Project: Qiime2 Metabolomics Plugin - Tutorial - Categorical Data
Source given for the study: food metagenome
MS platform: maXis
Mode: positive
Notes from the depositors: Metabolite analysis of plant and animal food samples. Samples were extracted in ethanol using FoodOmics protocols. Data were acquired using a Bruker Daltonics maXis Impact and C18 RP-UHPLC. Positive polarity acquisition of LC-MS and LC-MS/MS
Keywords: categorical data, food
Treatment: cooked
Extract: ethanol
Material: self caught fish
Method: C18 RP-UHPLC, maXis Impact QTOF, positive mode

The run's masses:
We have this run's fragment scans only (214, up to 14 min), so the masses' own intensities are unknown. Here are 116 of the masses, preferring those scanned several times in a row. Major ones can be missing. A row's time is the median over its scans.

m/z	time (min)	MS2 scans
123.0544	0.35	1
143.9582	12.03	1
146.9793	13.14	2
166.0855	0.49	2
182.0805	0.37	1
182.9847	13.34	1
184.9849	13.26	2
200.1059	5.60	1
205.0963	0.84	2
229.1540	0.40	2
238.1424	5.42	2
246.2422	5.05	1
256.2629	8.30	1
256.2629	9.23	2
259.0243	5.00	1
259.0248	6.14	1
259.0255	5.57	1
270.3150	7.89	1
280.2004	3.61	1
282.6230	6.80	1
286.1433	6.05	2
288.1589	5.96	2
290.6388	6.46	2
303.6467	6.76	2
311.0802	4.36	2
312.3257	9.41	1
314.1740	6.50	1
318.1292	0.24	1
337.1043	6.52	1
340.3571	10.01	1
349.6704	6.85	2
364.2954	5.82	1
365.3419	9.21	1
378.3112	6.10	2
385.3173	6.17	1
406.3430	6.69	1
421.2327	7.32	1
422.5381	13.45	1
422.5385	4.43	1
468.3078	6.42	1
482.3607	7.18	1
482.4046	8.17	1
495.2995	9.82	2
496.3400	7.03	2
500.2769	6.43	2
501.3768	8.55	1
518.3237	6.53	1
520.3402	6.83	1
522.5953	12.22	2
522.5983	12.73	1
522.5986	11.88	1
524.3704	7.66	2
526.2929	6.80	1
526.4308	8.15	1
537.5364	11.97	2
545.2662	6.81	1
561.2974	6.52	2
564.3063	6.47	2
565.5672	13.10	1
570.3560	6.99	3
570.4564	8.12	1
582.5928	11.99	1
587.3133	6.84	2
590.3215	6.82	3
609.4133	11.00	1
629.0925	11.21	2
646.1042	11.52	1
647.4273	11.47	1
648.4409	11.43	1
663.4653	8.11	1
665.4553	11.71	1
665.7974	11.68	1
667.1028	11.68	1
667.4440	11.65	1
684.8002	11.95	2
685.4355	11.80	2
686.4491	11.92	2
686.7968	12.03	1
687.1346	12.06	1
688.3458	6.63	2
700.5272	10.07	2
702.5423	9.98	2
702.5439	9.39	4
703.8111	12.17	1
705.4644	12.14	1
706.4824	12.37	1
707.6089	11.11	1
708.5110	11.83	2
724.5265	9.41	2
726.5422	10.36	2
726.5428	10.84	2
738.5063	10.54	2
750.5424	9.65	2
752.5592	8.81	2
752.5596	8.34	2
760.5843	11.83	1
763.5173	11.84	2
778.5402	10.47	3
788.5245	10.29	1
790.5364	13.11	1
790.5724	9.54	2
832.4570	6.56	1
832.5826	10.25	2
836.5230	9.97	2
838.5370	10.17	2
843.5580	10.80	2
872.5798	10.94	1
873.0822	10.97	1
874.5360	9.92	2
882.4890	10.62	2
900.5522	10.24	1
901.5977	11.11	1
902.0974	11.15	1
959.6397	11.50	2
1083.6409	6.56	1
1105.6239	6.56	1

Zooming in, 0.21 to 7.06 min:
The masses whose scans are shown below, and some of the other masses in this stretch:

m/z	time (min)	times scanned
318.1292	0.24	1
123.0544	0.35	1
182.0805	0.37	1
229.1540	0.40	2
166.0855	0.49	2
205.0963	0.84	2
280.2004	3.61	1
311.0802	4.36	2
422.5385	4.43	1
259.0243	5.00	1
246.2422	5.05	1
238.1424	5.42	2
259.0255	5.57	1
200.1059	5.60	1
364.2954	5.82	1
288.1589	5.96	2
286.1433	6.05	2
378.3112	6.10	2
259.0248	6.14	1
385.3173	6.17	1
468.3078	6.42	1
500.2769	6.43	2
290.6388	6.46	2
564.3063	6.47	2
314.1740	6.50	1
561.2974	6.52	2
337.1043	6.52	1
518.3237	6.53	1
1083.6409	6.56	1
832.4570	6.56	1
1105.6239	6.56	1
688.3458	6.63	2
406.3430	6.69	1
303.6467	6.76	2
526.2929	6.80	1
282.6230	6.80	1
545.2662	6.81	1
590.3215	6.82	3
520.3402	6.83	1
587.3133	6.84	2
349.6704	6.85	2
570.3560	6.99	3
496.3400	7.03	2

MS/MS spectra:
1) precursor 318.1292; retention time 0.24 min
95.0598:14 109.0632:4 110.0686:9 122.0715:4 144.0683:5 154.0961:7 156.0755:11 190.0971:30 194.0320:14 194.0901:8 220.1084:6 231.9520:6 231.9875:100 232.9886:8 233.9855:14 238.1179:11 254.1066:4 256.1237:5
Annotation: Losses from the precursor: C6H10O5 to 156.0755. By mass alone: 95.0598 C5H7N2+.

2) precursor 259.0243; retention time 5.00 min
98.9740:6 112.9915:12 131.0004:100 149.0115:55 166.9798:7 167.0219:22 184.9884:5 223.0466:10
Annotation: Reads as metal adduct ion. (p = 0.82)

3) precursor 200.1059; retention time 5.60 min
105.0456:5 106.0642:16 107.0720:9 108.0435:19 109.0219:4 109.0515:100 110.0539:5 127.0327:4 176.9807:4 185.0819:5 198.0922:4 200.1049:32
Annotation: [M+H]+ of C13H13NO; a weak lead is 3-(4-methylanilino)phenol, Cc1ccc(Nc2cccc(O)c2)cc1 or something close to it. (p = 0.50). Likely class: Benzene and substituted derivatives.
Fragment ions:
  106.0642 C7H8N+
  108.0435 C6H6NO+
  200.1049 C13H14NO+ (precursor)

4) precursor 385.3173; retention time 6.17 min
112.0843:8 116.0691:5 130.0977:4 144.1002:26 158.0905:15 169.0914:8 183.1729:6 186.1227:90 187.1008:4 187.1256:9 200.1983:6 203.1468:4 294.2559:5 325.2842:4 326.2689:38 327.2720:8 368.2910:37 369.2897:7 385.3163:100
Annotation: Likely Ethyl lauroyl arginate, CCCCCCCCCCCC(=O)NC(CCCN=C(N)N)C(=O)OCC or a close isomer (C20H40N4O3, [M+H]+). (p = 0.79). Likely class: Carboxylic acids and derivatives.
Fragment ions:
  116.0691 C5H10NO2+
  130.0977 C5H12N3O+
  144.1002 C7H14NO2+
  158.0905 C6H12N3O2+
  183.1729 C12H23O+
  186.1227 C8H16N3O2+
  325.2842 C19H37N2O2+
  326.2689 C19H36NO3+
  368.2910 C20H38N3O3+
  385.3163 C20H41N4O3+ (precursor)

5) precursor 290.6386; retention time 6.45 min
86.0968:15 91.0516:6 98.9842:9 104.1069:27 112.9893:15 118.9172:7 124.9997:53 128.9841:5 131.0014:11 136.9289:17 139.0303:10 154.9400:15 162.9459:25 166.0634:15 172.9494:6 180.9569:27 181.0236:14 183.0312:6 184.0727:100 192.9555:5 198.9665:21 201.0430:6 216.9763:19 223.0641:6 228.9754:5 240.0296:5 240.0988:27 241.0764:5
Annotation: By mass alone: 86.0968 C5H12N+.

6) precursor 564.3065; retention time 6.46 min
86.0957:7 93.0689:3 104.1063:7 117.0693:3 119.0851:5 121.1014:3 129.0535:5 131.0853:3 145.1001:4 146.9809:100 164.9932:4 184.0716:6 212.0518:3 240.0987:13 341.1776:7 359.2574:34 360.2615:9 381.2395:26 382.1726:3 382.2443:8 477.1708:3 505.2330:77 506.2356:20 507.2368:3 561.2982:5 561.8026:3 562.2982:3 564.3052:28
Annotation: Likely the lipid LPC 20:5 (C28H48NO7P, [M+Na]+). (p = 0.83).
Fragment ions:
  86.0957 C5H12N+
  104.1063 C5H14NO+
  119.0851 C9H11+
  129.0535 C6H9O3+
  146.9809 C2H5NaO4P+
  359.2574 C23H35O3+
  505.2330 C25H39NaO7P+

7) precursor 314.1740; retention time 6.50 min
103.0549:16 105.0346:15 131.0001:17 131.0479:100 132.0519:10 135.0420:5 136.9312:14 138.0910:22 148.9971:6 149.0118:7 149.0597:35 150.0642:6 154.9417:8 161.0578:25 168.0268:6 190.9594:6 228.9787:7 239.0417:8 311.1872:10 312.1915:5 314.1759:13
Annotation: Tentative composition C19H24NO3+. (p = 0.80).
Fragment ions:
  103.0549 C8H7+
  131.0479 C9H7O+
  135.0420 C8H7O2+
  138.0910 C8H12NO+
  149.0597 C9H9O2+
  161.0578 C10H9O2+
  314.1759 C19H24NO3+ (precursor)

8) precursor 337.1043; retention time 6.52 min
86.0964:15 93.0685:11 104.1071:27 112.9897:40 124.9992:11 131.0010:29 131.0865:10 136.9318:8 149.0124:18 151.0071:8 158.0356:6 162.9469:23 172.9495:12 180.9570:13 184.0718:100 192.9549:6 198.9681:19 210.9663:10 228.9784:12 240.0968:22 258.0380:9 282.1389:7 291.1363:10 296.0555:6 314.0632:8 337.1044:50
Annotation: By mass alone: 104.1071 C5H14NO+, 86.0964 C5H12N+. Commonly read as 104.1071 (choline), though other structures fit.

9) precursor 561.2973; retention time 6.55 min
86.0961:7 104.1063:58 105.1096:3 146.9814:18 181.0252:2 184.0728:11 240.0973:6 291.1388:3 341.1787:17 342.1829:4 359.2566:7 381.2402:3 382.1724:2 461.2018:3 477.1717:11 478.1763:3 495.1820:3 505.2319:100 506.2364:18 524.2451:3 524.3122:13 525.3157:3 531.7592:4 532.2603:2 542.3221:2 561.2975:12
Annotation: Losses from the precursor: C4H8 to 505.2319. By mass alone: 104.1063 C5H14NO+, 86.0961 C5H12N+. Commonly read as 104.1063 (choline), though other structures fit.

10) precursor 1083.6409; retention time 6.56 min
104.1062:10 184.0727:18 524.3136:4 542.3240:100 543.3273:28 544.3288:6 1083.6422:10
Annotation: Tentative composition C56H97N2O14P2+. Some main peaks are unassigned, so the spectrum may be mixed.

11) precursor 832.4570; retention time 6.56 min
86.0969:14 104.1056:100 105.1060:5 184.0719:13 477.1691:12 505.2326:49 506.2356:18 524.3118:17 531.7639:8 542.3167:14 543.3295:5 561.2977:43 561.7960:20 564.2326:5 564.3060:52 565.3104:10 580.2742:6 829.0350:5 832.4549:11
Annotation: By mass alone: 104.1056 C5H14NO+, 86.0969 C5H12N+. Commonly read as 104.1056 (choline), though other structures fit.

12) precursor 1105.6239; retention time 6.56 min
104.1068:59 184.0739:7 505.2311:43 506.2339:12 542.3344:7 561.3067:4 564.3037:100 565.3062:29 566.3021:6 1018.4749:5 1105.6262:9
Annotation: Tentative composition C56H96N2NaO14P2+. Some main peaks are unassigned, so the spectrum may be mixed.

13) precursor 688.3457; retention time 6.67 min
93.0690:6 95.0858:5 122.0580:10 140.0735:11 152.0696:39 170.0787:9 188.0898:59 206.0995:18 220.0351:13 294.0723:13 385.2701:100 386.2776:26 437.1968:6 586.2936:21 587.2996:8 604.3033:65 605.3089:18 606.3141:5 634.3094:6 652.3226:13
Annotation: [M+H]+ of C33H54NO12P; a weak lead is CCC=CCC=CCC=CCC=CCC=CCC=CCCC(=O)OC(CO)COP(=O)(O)OCCNCC1(O)OCC(O)C(O)C1O or something close to it. (p = 0.51).
Candidates for C33H54NO12P [M+H]+, with the chance of each:
  37% CCC=CCC=CCC=CCC=CCC=CCC=CCCC(=O)OC(CO)COP(=O)(O)OCCNCC1(O)OCC(O)C(O)C1O
  33% CCC=CCC=CCC=CCC=CCC=CCC=CCCC(=O)OCC(O)COP(=O)(O)OCCNCC1(O)OCC(O)C(O)C1O
  30% something else
Fragment ions:
  93.0690 C7H9+
  95.0858 C7H11+
  122.0580 C7H8NO+
  152.0696 C8H10NO2+
  170.0787 C8H12NO3+
  188.0898 C8H14NO4+
  206.0995 C8H16NO5+
  220.0351 C7H11NO5P+
  386.2776 C21H41NO3P+
  634.3094 C33H49NO9P+
  652.3226 C33H51NO10P+

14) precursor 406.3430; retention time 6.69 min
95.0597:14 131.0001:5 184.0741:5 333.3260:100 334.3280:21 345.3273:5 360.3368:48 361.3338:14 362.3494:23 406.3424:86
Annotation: Likely formula C24H43N3O2 ([M+H]+, ion C24H44N3O2+). (p = 0.99). Likely class: Carboxylic acids and derivatives.
Fragment ions:
  95.0597 C5H7N2+
  333.3260 C22H41N2+
  360.3368 C23H42N3+
  362.3494 C23H44N3+
  406.3424 C24H44N3O2+ (precursor)

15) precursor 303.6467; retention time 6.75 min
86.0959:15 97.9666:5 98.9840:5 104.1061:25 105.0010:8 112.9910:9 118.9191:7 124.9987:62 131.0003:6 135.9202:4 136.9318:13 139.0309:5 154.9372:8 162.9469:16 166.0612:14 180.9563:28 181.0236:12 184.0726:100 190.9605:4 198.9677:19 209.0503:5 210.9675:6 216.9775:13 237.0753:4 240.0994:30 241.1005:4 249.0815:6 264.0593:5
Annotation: By mass alone: 86.0959 C5H12N+.

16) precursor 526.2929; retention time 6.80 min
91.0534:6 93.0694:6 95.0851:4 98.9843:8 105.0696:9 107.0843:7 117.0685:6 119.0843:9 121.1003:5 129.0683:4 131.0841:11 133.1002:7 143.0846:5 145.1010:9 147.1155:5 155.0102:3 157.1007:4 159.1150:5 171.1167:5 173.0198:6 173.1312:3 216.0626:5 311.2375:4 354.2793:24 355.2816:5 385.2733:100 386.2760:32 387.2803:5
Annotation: Lipid: LPE 22:6 (C27H44NO7P, [M+H]+).
Fragment ions:
  91.0534 C7H7+
  93.0694 C7H9+
  95.0851 C7H11+
  98.9843 H4O4P+
  105.0696 C8H9+
  107.0843 C8H11+
  117.0685 C9H9+
  119.0843 C9H11+
  121.1003 C9H13+
  129.0683 C10H9+
  131.0841 C10H11+
  133.1002 C10H13+
  143.0846 C11H11+
  145.1010 C11H13+
  147.1155 C11H15+
  157.1007 C12H13+
  159.1150 C12H15+
  171.1167 C13H15+
  173.0198 C3H10O6P+
  354.2793 C24H36NO+
  385.2733 C25H37O3+

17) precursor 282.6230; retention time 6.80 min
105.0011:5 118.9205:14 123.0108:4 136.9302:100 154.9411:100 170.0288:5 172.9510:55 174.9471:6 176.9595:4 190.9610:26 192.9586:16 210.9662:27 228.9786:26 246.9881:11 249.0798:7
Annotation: Reads as inorganic or metal-containing ion. (p = 0.80)

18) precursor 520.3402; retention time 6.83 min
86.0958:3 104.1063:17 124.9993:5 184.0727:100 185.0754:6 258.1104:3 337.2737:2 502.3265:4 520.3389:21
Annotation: Lipid: LPC 18:2 (C26H50NO7P, [M+H]+).
Fragment ions:
  104.1063 C5H14NO+
  124.9993 C2H6O4P+
  502.3265 C26H49NO6P+
  520.3389 C26H51NO7P+ (precursor)

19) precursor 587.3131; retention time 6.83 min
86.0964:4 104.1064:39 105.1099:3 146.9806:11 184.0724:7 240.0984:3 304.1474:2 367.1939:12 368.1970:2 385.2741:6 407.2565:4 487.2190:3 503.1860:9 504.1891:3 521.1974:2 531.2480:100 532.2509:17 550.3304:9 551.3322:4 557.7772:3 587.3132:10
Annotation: Losses from the precursor: C4H8 to 531.2480. By mass alone: 104.1064 C5H14NO+. Commonly read as 104.1064 (choline), though other structures fit.

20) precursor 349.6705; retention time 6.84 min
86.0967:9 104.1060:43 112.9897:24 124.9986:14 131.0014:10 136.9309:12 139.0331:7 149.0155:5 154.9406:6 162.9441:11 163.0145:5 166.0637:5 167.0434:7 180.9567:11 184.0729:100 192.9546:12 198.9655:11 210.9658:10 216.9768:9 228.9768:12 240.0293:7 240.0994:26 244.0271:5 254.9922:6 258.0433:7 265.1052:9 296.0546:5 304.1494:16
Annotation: By mass alone: 104.1060 C5H14NO+, 86.0967 C5H12N+. Commonly read as 104.1060 (choline), though other structures fit.

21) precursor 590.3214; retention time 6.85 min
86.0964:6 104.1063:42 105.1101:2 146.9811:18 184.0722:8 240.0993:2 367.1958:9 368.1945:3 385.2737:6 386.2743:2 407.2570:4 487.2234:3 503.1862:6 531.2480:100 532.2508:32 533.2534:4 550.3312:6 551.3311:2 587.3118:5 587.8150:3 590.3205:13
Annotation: A weak lead: LPC 22:6, C30H50NO7P, [M+Na]+. (p = 0.62).
Fragment ions:
  86.0964 C5H12N+
  104.1063 C5H14NO+
  146.9811 C2H5NaO4P+
  531.2480 C27H41NaO7P+
  590.3205 C30H50NNaO7P+ (precursor)

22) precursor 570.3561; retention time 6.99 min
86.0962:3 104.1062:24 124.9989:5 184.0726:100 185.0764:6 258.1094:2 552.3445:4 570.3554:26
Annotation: [M+H]+ of LPC 22:5, C30H52NO7P (rule-based lipid annotation). Double-bond position and branching are not determined.
Fragment ions:
  104.1062 C5H14NO+
  124.9989 C2H6O4P+
  570.3554 C30H53NO7P+ (precursor)

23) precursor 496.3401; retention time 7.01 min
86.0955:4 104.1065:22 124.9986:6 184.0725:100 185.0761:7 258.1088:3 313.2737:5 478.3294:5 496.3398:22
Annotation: Level 3: LPC 16:0 | C24H50NO7P | [M+H]+.
Fragment ions:
  86.0955 C5H12N+
  104.1065 C5H14NO+
  124.9986 C2H6O4P+
  313.2737 C19H37O3+
  478.3294 C24H49NO6P+
  496.3398 C24H51NO7P+ (precursor)

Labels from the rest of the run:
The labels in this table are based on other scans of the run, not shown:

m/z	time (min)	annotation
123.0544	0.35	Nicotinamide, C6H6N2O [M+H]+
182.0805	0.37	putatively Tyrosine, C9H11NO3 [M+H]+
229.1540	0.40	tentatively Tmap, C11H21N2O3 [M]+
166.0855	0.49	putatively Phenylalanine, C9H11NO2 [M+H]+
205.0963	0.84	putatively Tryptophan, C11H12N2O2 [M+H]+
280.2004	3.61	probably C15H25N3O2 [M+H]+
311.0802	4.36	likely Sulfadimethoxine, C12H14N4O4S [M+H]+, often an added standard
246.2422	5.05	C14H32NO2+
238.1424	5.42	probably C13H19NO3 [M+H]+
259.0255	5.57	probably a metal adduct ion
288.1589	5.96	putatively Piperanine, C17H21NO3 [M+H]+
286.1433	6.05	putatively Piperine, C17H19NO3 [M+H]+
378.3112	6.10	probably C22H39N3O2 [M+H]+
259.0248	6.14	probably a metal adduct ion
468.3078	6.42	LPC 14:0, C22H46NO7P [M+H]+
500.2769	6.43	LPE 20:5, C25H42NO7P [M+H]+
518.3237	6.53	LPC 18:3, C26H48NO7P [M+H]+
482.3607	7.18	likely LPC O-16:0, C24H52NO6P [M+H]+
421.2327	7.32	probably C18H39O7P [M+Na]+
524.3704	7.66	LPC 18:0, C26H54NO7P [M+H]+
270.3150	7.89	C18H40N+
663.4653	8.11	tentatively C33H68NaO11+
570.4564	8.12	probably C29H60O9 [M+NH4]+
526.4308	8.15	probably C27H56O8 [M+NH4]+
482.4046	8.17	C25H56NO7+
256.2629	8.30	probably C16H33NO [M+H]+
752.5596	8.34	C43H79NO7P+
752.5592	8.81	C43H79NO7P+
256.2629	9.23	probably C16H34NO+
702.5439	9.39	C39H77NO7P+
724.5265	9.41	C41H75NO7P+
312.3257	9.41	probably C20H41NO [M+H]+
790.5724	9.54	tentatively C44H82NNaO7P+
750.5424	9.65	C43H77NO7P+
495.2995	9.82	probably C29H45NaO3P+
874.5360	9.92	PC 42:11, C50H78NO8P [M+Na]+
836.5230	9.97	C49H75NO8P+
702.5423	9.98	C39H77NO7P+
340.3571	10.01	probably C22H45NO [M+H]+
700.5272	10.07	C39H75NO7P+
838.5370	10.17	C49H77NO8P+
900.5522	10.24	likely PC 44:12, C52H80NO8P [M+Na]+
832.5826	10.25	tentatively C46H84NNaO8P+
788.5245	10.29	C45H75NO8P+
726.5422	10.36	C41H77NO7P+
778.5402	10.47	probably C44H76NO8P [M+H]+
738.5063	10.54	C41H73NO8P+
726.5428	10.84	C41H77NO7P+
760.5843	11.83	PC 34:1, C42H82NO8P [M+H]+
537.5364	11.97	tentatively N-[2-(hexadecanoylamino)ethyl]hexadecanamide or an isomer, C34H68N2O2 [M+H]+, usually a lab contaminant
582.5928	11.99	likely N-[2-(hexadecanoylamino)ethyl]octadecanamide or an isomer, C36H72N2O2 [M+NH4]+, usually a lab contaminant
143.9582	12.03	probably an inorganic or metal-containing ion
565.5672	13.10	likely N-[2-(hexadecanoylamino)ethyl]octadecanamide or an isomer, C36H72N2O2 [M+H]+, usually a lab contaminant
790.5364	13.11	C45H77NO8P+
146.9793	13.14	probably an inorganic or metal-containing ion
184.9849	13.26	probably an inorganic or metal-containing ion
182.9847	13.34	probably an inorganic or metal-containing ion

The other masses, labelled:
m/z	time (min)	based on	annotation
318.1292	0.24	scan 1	unassigned
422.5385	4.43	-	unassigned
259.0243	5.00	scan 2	probably a metal adduct ion
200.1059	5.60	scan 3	tentatively 3-(4-methylanilino)phenol or an isomer, C13H13NO [M+H]+
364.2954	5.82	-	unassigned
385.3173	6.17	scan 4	likely Ethyl lauroyl arginate or an isomer, C20H40N4O3 [M+H]+
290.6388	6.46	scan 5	unassigned
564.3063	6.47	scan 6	likely LPC 20:5, C28H48NO7P [M+Na]+
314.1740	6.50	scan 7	tentatively C19H24NO3+
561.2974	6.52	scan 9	unassigned
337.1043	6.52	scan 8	unassigned
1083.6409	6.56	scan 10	tentatively C56H97N2O14P2+ (the spectrum may be mixed)
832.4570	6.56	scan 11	unassigned
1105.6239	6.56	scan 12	tentatively C56H96N2NaO14P2+ (the spectrum may be mixed)
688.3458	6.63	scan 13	tentatively CCC=CCC=CCC=CCC=CCC=CCC=CCCC(=O)OC(CO)COP(=O)(O)OCCNCC1(O)OCC(O)C(O)C1O or an isomer, C33H54NO12P [M+H]+
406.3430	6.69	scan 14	probably C24H43N3O2 [M+H]+
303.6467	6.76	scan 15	unassigned
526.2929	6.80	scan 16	LPE 22:6, C27H44NO7P [M+H]+
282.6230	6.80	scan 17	probably an inorganic or metal-containing ion
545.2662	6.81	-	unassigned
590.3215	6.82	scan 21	tentatively LPC 22:6, C30H50NO7P [M+Na]+
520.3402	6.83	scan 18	LPC 18:2, C26H50NO7P [M+H]+
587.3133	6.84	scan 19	unassigned
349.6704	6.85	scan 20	unassigned
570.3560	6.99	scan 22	LPC 22:5, C30H52NO7P [M+H]+
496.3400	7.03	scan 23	LPC 16:0, C24H50NO7P [M+H]+
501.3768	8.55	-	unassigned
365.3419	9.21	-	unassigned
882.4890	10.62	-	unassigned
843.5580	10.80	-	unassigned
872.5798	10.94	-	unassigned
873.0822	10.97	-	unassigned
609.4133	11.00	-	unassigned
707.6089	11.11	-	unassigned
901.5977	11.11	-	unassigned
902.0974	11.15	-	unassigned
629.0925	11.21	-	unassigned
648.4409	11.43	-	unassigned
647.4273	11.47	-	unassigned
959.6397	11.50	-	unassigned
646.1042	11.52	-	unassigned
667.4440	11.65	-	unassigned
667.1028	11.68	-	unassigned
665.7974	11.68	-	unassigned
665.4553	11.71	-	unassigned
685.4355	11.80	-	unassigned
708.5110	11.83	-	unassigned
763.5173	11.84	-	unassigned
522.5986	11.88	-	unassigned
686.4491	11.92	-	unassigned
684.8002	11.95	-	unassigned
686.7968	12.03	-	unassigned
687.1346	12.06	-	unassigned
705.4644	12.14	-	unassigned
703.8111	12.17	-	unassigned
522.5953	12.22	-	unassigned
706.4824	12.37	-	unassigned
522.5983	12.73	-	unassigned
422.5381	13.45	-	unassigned